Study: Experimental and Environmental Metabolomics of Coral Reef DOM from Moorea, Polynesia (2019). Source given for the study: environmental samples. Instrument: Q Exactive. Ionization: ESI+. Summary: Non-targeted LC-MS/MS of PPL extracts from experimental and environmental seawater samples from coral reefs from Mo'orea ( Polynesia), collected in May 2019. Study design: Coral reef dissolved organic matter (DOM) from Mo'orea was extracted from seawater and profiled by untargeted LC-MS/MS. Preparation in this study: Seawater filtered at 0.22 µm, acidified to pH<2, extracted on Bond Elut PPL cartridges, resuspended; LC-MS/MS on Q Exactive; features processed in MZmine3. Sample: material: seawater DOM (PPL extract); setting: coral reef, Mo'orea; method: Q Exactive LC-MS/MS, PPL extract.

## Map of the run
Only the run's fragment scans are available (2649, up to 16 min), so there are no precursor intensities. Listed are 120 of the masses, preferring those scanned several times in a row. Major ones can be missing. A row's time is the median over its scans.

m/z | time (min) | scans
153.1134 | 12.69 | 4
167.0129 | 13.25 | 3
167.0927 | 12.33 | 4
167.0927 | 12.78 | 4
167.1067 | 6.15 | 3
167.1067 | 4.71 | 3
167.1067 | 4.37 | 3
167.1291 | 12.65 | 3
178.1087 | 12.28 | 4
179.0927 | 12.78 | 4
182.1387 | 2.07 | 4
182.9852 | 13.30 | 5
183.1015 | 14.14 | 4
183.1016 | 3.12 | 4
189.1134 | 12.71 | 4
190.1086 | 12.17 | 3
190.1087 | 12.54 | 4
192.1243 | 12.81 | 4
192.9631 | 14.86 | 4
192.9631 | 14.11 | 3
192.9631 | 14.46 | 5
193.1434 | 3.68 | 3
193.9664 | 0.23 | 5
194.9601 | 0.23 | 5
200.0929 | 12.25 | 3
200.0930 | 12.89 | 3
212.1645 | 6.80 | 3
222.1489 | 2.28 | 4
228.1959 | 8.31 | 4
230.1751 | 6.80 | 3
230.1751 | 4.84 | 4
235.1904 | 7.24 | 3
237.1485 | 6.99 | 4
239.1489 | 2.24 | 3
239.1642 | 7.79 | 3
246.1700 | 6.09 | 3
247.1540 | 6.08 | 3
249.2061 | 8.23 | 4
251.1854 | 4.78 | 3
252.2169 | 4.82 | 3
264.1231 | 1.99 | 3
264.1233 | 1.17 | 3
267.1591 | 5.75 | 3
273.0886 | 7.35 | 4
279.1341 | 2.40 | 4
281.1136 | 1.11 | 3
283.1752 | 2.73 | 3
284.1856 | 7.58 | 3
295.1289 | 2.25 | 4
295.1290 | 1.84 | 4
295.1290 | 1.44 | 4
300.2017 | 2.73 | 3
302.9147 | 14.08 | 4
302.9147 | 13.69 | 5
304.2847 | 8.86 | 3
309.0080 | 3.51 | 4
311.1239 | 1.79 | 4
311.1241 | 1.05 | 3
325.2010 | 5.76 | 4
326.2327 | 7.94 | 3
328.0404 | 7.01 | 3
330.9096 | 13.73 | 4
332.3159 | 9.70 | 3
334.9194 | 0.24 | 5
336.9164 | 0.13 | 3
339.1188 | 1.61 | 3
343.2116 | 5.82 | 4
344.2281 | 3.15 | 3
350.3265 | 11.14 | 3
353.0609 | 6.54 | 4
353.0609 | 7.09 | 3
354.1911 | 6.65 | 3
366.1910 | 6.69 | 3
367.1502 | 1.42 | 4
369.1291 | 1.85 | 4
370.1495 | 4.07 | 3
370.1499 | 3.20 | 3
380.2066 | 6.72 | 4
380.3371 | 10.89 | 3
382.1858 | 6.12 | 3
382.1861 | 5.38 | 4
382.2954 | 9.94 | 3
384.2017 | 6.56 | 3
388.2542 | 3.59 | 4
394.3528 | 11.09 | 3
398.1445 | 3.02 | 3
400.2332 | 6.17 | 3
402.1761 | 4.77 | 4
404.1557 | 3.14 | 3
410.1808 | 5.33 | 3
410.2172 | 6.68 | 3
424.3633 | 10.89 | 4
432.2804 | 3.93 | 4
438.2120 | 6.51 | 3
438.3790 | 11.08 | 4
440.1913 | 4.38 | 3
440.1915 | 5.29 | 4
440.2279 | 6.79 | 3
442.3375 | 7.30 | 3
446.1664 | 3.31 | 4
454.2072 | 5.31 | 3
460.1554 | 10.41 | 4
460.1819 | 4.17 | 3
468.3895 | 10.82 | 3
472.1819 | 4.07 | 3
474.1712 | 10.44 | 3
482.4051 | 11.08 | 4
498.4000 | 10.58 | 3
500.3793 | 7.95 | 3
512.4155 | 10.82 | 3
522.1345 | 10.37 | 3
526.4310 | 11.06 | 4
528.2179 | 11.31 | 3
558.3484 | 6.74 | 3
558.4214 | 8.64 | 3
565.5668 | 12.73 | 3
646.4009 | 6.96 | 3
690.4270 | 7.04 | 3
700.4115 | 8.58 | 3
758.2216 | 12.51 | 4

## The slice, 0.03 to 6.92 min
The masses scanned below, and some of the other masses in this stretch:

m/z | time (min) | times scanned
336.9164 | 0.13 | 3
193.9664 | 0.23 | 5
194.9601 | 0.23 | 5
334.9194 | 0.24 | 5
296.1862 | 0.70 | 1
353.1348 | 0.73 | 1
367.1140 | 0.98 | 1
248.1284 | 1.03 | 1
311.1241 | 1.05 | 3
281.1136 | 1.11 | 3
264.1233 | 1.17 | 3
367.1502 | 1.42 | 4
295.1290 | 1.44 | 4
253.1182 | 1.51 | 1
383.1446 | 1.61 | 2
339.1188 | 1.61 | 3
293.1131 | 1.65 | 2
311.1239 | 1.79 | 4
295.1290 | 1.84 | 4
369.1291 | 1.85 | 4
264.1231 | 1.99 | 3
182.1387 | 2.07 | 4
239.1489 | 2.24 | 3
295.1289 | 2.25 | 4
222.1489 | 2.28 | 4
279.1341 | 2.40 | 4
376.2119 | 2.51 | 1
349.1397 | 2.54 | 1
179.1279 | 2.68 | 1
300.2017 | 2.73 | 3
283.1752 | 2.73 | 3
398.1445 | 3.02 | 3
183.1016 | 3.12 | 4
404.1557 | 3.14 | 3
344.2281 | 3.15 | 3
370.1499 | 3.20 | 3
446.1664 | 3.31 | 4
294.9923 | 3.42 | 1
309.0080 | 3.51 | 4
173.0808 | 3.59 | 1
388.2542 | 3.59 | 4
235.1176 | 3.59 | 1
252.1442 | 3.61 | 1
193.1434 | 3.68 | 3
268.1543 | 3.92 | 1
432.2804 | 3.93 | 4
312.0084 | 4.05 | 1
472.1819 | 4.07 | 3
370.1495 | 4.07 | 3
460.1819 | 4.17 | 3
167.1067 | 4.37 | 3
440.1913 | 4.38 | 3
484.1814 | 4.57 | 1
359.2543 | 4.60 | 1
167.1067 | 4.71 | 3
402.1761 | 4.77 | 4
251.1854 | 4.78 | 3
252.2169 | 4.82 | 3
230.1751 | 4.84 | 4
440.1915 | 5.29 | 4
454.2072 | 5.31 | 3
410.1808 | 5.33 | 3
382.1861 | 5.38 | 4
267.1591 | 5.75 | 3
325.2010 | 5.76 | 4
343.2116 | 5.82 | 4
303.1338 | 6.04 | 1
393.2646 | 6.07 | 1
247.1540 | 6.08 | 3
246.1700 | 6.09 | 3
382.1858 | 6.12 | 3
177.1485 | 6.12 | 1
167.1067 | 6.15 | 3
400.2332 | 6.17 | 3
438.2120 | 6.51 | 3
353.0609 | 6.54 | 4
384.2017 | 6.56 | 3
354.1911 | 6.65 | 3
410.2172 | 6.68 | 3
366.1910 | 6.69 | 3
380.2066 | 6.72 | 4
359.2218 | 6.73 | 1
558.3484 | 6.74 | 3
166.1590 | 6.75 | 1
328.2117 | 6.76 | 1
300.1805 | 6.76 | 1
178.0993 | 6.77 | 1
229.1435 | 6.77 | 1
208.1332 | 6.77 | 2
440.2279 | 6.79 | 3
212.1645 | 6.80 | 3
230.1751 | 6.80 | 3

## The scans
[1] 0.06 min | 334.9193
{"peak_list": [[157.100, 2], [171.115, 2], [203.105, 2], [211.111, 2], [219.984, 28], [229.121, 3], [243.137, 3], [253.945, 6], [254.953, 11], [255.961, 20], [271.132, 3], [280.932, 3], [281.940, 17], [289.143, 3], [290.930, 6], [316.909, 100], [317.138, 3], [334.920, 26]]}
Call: Assigned ions: 316.909 C13H5Cl4O+, 290.930 C12H7Cl4+, 254.953 C12H6Cl3+. Ion C13H7Cl4O2+, likely [M+H]+ of C13H6Cl4O2; structure open. Likely class: Benzene and substituted derivatives.

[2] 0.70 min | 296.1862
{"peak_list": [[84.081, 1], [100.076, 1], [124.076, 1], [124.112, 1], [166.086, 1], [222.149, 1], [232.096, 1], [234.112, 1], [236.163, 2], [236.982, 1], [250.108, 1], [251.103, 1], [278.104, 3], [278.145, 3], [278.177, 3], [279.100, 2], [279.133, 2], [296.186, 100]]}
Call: Losses from the precursor: H2O to 278.177. Best ion formula, uncertain: C16H26NO4+. This scan alone may not settle the call.

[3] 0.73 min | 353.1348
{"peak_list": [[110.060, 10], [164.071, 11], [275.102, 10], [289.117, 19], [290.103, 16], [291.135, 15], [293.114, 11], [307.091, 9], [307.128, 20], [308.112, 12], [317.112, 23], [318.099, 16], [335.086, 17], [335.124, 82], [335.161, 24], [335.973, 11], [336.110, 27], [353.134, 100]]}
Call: Losses from the precursor: H2O to 335.124, CH3NO to 308.112, CH2O2 to 307.128, C2H4O2 to 293.114. Peaks explained: 335.124 C16H19N2O6+, 317.112 C16H17N2O5+. Best ion formula, uncertain: C16H21N2O7+.

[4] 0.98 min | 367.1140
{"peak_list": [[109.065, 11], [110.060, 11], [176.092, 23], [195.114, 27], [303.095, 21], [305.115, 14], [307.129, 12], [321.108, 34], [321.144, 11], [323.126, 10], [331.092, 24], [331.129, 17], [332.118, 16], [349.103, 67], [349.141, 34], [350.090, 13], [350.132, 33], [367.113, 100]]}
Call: Fragment formulas: 349.103 C16H17N2O7+, 331.092 C16H15N2O6+, 321.108 C15H17N2O6+. Composition C16H19N2O8+; not identified further.

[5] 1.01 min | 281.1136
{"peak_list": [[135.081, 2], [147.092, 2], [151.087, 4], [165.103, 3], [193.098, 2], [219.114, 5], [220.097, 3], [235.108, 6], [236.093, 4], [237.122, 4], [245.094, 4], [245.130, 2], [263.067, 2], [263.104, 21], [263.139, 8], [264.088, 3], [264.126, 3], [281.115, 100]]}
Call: Composition C13H17N2O5+; not identified further.

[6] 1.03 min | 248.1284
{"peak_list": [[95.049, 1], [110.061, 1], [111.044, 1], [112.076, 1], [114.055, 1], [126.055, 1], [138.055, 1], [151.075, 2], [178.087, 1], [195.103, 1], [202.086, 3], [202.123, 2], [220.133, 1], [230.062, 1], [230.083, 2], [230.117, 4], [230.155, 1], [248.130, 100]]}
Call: Composition C14H18NO3+; not identified further.

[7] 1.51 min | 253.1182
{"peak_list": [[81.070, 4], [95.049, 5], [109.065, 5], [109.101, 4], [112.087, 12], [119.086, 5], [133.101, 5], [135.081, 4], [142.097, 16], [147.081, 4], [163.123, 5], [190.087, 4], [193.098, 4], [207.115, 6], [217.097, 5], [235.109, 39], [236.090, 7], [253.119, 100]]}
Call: Assigned ions: 235.109 C12H15N2O3+, 133.101 C10H13+. Composition C12H17N2O4+; not identified further.

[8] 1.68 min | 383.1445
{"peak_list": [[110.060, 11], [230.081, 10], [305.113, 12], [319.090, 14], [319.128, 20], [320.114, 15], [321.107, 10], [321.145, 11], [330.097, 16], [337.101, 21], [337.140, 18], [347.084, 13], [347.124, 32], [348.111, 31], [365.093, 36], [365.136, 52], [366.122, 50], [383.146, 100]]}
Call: Losses from the precursor: 2 H2O to 347.124, CH2O2 + H2O to 319.128. Fragments: 365.136 C17H21N2O7+, 347.124 C17H19N2O6+, 337.140 C16H21N2O6+, 319.128 C16H19N2O5+. Best ion formula, uncertain: C17H23N2O8+.

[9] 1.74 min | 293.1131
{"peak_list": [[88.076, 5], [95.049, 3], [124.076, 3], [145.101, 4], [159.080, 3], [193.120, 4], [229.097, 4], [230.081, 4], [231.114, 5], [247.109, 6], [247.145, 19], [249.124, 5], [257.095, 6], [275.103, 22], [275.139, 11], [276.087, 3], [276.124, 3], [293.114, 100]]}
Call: Fragments: 275.103 C14H15N2O4+, 88.076 C4H10NO+. Composition C14H17N2O5+; not identified further.

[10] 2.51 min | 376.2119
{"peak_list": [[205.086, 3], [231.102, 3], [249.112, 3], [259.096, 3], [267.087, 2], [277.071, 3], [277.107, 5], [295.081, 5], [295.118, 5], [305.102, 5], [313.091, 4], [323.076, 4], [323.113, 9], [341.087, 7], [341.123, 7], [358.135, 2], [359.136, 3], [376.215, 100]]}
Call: No formula scored well. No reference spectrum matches.

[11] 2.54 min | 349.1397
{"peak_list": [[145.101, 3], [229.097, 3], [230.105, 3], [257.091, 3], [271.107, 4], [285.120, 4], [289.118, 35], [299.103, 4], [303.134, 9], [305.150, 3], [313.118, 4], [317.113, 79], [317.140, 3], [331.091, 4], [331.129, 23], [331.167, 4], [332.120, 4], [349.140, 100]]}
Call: Fragment formulas: 331.129 C17H19N2O5+, 317.113 C16H17N2O5+, 313.118 C17H17N2O4+, 303.134 C16H19N2O4+, 299.103 C16H15N2O4+, 289.118 C15H17N2O4+. Ion C17H21N2O6+, likely [M+H]+ of C17H20N2O6; structure open.

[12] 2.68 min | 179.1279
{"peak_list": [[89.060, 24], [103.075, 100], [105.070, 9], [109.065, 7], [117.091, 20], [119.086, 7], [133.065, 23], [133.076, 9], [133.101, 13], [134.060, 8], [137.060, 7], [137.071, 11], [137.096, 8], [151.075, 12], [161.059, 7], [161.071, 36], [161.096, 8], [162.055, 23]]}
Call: Fragment formulas: 117.091 C6H13O2+, 109.065 C7H9O+, 103.075 C5H11O2+, 89.060 C4H9O2+. Ion C8H19O4+, likely [M+H]+ of C8H18O4; structure open.
Chance of each structure for C8H18O4 [M+H]+:
2-(2-(2-ethoxyethoxy)ethoxy)ethanol, COCCOCCOCCOC: 13%
3-[3-(2-hydroxyethoxy)propoxy]propan-1-ol, OCCCOCCCOCCO: 4%
not listed: 83%

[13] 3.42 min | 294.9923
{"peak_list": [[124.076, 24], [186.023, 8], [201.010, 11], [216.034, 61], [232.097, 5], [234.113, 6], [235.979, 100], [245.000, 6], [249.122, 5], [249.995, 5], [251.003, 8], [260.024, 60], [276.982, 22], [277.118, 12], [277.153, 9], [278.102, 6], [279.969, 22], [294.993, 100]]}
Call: Losses from the precursor: H2O to 276.982. Peaks explained: 276.982 C14H7Cl2O2+, 201.010 C12H6ClO+. Best ion formula, uncertain: C14H9Cl2O3+.

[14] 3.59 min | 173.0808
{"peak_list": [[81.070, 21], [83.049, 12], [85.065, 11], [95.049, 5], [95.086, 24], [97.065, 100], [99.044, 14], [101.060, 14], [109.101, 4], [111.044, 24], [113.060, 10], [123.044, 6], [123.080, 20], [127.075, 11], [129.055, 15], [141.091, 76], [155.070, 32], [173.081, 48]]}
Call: Peaks explained: 155.070 C8H11O3+, 111.044 C6H7O2+, 97.065 C6H9O+, 95.086 C7H11+. Composition C8H13O4+; not identified further. Possibly formed in the source.

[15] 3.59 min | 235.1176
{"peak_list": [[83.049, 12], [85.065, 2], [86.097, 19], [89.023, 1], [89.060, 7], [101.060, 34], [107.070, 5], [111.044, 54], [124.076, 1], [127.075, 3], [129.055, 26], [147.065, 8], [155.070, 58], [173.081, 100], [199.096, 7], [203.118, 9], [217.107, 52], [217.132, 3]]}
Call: Peaks explained: 217.107 C10H17O5+, 173.081 C8H13O4+, 155.070 C8H11O3+, 111.044 C6H7O2+. Formula C10H18O6 ([M+H]+), rings plus double bonds: 2. No structure assigned.

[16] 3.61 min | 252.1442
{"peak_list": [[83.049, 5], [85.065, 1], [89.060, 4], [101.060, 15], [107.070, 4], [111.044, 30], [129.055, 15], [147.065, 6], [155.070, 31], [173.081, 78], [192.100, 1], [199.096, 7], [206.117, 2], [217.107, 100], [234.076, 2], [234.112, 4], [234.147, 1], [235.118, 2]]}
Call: Comes out with scan 15, and together they fit one molecule, C10H18O6, as [M+H]+ there and [M+NH4]+ here. Losses from the precursor: H2O + NH3 to 217.107. Tentatively 6-[2-(2-hydroxyethoxy)ethoxy]-6-oxohexanoic acid, O=C(O)CCCCC(=O)OCCOCCO (C10H18O6, [M+NH4]+).
Chance of each structure for C10H18O6 [M+NH4]+:
6-[2-(2-hydroxyethoxy)ethoxy]-6-oxohexanoic acid, O=C(O)CCCCC(=O)OCCOCCO: 64%
bis(2-hydroxyethyl) hexanedioate, O=C(CCCCC(=O)OCCO)OCCO: 15%
not listed: 21%

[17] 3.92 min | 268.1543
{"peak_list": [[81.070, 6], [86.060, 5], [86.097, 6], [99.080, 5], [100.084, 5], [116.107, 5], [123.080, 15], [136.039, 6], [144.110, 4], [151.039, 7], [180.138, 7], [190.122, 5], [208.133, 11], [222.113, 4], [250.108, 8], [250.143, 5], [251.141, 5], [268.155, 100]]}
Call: Fragments: 208.133 C12H18NO2+, 180.138 C11H18NO+, 151.039 C8H7O3+, 123.080 C8H11O+, 86.097 C5H12N+, 81.070 C6H9+. Composition C14H22NO4+; not identified further.

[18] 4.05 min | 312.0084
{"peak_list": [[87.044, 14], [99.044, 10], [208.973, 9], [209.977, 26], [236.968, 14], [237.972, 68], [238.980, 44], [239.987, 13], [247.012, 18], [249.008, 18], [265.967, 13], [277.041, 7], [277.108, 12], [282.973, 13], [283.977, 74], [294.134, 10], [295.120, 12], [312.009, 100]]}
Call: Losses from the precursor: C2H4 to 283.977, C2H6O to 265.967. Fragments with one fitting formula: 99.044 C5H7O2+, 87.044 C4H7O2+. No formula scored well. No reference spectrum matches.

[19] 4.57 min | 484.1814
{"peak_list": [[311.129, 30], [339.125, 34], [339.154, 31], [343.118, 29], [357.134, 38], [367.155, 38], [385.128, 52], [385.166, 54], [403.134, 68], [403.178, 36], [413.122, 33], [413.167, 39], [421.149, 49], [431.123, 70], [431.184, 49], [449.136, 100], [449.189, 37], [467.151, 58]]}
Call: Fragments: 421.149 C21H25O9+, 385.128 C21H21O7+, 357.134 C20H21O6+, 343.118 C19H19O6+, 311.129 C19H19O4+. Best ion formula, uncertain: C22H30NO11+.

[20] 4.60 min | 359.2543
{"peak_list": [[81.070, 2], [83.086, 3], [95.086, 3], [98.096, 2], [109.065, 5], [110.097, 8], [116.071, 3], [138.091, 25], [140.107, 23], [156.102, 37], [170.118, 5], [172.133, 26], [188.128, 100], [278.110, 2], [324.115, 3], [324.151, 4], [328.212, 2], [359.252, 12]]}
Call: Best ion formula, uncertain: C18H35N2O5+. This scan alone may not settle the call.

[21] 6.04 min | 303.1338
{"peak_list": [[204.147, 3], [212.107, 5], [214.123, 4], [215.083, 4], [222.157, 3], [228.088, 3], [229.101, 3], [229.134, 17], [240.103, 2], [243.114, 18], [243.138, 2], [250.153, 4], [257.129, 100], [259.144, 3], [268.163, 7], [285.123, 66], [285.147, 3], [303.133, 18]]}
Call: Losses from the precursor: H2O to 285.123, CH2O2 to 257.129, C2H4O2 to 243.114, C2H2O3 to 229.134. Assigned product ions: 285.123 C16H17N2O3+, 257.129 C15H17N2O2+, 243.114 C14H15N2O2+, 229.134 C14H17N2O+. Ion C16H19N2O4+, likely [M+H]+ of C16H18N2O4; structure open.
Chance of each structure for C16H18N2O4 [M+H]+:
C=CC1=C(C)C(=CC2=C(C)C(CCC(=O)O)C(=O)N2)NC1=O: 10%
CCC1=C(C)C(=O)NC1=CC1=NC(=O)C(CCC(=O)O)=C1C (in silico): 7%
not listed: 83%

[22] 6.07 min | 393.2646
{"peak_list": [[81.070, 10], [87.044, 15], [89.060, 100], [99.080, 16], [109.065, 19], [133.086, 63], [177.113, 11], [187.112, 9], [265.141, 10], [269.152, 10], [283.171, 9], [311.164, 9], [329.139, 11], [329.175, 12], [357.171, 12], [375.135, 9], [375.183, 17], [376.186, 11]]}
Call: Assigned product ions: 109.065 C7H9O+, 99.080 C6H11O+, 87.044 C4H7O2+. Best ion formula, uncertain: C23H37O5+.

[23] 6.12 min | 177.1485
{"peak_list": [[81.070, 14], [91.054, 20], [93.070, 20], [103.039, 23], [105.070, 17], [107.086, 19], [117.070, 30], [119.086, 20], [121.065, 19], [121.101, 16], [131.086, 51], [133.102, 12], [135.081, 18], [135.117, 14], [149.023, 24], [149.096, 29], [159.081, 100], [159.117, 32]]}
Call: Assigned ions: 107.086 C8H11+, 93.070 C7H9+, 81.070 C6H9+. Ion C9H21O3+, likely [M+H]+ of C9H20O3; structure open. Some main peaks are unassigned, so the spectrum may be mixed.

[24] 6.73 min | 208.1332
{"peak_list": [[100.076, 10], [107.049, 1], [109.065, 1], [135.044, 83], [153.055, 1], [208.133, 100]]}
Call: Assigned ions: 135.044 C8H7O2+, 100.076 C5H10NO+. Composition C12H18NO2+; not identified further. Likely class: Benzene and substituted derivatives.

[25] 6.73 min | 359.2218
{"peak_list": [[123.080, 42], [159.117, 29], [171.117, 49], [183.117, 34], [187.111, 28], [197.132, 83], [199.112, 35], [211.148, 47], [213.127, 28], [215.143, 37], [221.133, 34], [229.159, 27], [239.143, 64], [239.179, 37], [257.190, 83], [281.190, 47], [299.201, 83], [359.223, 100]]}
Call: Assigned ions: 299.201 C20H27O2+, 257.190 C18H25O+, 239.143 C17H19O+, 211.148 C16H19+, 197.132 C15H17+, 171.117 C13H15+. Composition C22H31O4+; not identified further.

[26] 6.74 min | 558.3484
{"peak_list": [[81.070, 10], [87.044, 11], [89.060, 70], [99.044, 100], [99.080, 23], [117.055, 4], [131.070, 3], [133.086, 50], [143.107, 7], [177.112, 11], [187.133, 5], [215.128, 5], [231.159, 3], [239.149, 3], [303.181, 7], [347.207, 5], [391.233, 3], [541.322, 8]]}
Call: Peaks explained: 133.086 C6H13O3+, 99.080 C6H11O+, 99.044 C5H7O2+, 89.060 C4H9O2+. Ion C25H52NO12+, likely [M+NH4]+ of C25H48O12; structure open.

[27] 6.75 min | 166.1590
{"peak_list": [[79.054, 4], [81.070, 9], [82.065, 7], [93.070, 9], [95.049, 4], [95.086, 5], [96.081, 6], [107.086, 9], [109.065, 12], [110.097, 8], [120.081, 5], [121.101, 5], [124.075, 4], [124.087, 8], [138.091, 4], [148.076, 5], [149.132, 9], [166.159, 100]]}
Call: Losses from the precursor: NH3 to 149.132, C2H7N to 121.101, C4H8 to 110.097, C3H9N to 107.086. Peaks explained: 149.132 C11H17+, 107.086 C8H11+, 93.070 C7H9+, 81.070 C6H9+. Composition C11H20N+; not identified further. Possibly formed in the source.

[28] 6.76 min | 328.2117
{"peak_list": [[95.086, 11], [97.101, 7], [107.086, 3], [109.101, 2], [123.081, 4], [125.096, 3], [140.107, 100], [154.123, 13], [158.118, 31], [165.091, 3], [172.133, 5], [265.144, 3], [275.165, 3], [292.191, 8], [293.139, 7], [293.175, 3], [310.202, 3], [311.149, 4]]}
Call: Peaks explained: 158.118 C8H16NO2+, 154.123 C9H16NO+, 140.107 C8H14NO+, 95.086 C7H11+. Composition C17H30NO5+; not identified further.

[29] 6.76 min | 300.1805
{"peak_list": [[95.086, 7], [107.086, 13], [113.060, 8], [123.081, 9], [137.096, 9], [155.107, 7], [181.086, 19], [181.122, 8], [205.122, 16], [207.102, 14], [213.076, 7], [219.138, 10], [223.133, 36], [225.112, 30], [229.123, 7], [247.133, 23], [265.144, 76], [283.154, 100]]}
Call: Assigned product ions: 283.154 C15H23O5+, 265.144 C15H21O4+, 247.133 C15H19O3+, 225.112 C12H17O4+, 223.133 C13H19O3+, 181.086 C10H13O3+. Ion C15H26NO5+, likely [M+NH4]+ of C15H22O5; structure open.

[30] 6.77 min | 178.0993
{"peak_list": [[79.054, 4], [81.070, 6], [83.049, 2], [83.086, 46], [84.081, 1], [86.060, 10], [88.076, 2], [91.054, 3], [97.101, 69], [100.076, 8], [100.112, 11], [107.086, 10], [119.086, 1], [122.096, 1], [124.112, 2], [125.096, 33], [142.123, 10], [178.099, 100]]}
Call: Losses from the precursor: HCl to 142.123. Fragment formulas: 100.112 C6H14N+, 97.101 C7H13+, 83.086 C6H11+. Tentatively 8-chlorooctanamide, NC(=O)CCCCCCCCl (C8H16ClNO, [M+H]+). Likely class: Fatty Acyls.
Chance of each structure for C8H16ClNO [M+H]+:
8-chlorooctanamide, NC(=O)CCCCCCCCl: 64%
not listed: 36%

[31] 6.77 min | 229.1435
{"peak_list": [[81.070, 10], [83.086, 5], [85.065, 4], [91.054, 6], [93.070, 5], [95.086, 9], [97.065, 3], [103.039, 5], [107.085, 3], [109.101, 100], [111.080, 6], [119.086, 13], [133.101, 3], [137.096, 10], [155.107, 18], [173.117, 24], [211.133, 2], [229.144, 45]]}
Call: Fragment formulas: 173.117 C9H17O3+, 155.107 C9H15O2+, 137.096 C9H13O+, 119.086 C9H11+, 109.101 C8H13+, 81.070 C6H9+. Ion C12H21O4+, likely [M+H]+ of C12H20O4; structure open.

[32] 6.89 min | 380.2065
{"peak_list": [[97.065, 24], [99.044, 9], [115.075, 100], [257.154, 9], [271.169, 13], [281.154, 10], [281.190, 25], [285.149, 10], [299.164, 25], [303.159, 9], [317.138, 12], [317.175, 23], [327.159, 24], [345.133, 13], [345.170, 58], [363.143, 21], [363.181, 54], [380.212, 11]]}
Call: Fragments: 363.181 C20H27O6+, 345.170 C20H25O5+, 327.159 C20H23O4+, 299.164 C19H23O3+, 115.075 C6H11O2+, 97.065 C6H9O+. Ion C20H30NO6+, likely [M+NH4]+ of C20H26O6; structure open.
Chance of each structure for C20H26O6 [M+NH4]+:
Enmein, C=C1C(=O)C23CC1CCC2C12COC(O)C1C(C)(C)C(O)CC2OC3=O: 19%
CC1CC2OC(=O)C3(C)C(=O)CCC(C)(C23)C1(O)CCC1C=COC1=O: 4%
not listed: 77%

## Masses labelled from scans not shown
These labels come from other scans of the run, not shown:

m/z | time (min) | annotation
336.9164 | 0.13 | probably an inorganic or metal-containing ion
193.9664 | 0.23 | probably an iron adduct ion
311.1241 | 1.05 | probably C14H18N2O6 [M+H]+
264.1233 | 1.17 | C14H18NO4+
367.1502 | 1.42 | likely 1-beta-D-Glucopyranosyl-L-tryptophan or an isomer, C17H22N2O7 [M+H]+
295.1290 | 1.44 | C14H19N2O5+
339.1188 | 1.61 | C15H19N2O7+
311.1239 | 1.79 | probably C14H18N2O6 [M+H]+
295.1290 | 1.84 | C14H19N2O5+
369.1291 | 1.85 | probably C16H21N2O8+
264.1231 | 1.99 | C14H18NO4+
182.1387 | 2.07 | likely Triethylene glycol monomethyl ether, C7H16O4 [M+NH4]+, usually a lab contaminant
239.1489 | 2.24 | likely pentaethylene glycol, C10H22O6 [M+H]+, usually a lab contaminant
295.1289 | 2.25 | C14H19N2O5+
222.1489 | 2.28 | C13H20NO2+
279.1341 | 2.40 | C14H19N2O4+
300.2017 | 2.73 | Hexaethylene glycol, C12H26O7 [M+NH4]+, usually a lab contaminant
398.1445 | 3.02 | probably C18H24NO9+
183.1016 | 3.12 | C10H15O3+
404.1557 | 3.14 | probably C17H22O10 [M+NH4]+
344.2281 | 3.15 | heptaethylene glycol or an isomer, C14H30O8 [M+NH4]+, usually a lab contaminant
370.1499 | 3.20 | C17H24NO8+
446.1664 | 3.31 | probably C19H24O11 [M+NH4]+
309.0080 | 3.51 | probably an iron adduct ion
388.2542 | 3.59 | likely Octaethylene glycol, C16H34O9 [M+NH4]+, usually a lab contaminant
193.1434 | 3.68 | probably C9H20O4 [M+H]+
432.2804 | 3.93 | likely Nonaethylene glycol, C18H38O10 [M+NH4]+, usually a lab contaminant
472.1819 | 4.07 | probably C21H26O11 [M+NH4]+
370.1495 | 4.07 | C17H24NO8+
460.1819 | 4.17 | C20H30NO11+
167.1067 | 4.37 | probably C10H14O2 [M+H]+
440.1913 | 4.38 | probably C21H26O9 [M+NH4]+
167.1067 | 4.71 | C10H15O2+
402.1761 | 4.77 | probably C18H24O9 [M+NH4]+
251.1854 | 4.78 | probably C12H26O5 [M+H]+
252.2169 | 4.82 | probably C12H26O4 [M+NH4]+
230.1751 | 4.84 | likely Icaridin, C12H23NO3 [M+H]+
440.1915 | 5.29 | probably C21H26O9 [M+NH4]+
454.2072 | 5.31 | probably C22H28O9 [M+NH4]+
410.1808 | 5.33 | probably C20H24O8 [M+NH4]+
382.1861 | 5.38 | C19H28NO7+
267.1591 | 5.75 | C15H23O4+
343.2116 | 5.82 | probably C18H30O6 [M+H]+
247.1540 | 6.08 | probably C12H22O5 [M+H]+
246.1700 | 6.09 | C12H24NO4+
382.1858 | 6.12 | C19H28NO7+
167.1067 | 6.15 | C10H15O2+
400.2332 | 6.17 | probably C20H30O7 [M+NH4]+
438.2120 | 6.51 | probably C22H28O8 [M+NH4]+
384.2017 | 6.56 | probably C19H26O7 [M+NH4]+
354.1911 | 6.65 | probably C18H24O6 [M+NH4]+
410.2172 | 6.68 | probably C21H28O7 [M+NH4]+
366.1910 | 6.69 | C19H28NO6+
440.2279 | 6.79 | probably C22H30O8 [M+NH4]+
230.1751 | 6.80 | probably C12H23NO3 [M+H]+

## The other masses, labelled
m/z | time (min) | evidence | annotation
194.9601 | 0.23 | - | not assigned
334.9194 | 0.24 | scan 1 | probably C13H6Cl4O2 [M+H]+
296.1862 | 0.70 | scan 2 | tentatively C16H26NO4+
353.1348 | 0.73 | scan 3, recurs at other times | tentatively C16H21N2O7+ (perhaps background, or a peak's tail)
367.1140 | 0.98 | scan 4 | C16H19N2O8+
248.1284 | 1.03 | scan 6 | C14H18NO3+
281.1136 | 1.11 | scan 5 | C13H17N2O5+
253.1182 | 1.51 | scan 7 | C12H17N2O4+
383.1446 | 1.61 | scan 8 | tentatively C17H23N2O8+
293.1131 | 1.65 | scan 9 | C14H17N2O5+
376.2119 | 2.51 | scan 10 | not assigned
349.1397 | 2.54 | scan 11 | probably C17H20N2O6 [M+H]+
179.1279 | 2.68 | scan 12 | probably C8H18O4 [M+H]+
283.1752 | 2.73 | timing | probably [M+H]+ of the molecule that gives 300.2017 (Hexaethylene glycol), usually a lab contaminant
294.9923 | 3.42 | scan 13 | tentatively C14H9Cl2O3+
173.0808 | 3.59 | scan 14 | C8H13O4+
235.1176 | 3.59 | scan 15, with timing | probably [M+H]+ of the molecule that gives 252.1442 (C10H18O6), usually a lab contaminant
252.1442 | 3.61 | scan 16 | tentatively 6-[2-(2-hydroxyethoxy)ethoxy]-6-oxohexanoic acid, C10H18O6 [M+NH4]+, usually a lab contaminant
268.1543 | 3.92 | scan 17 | C14H22NO4+
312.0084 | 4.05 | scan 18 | not assigned
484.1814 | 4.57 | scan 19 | tentatively C22H30NO11+
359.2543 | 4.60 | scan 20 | tentatively C18H35N2O5+
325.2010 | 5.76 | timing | probably [M+H-H2O]+ of the molecule that gives 343.2116 (C18H30O6)
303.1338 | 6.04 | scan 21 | probably C16H18N2O4 [M+H]+
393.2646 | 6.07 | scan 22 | tentatively C23H37O5+
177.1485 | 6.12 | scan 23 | probably C9H20O3 [M+H]+ (the spectrum may be mixed)
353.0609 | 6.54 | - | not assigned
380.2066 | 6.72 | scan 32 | probably C20H26O6 [M+NH4]+
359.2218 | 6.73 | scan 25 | C22H31O4+
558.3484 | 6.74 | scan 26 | probably C25H48O12 [M+NH4]+, in a PEG-type series, so probably a contaminant
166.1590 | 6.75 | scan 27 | C11H20N+
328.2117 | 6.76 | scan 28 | C17H30NO5+
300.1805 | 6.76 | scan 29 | probably C15H22O5 [M+NH4]+
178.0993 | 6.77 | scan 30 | tentatively 8-chlorooctanamide, C8H16ClNO [M+H]+
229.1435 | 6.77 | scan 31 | probably C12H20O4 [M+H]+
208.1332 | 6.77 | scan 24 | C12H18NO2+
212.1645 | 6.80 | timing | probably [M+H-H2O]+ of the molecule that gives 230.1751 (C12H23NO3)

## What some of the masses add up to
- At 2.73 min, 2 masses probably come from one molecule, Hexaethylene glycol (C12H26O7), usually a lab contaminant: 300.2017 [M+NH4]+ and 283.1752 [M+H]+.
- At 3.61 min, 2 masses probably come from one molecule, tentatively 6-[2-(2-hydroxyethoxy)ethoxy]-6-oxohexanoic acid (C10H18O6), usually a lab contaminant: 252.1442 [M+NH4]+ and 235.1176 [M+H]+.
- At 5.82 min, 2 masses probably come from one molecule, C18H30O6: 343.2116 [M+H]+ and 325.2010 [M+H-H2O]+.
- At 6.80 min, 2 masses probably come from one molecule, C12H23NO3: 230.1751 [M+H]+ and 212.1645 [M+H-H2O]+.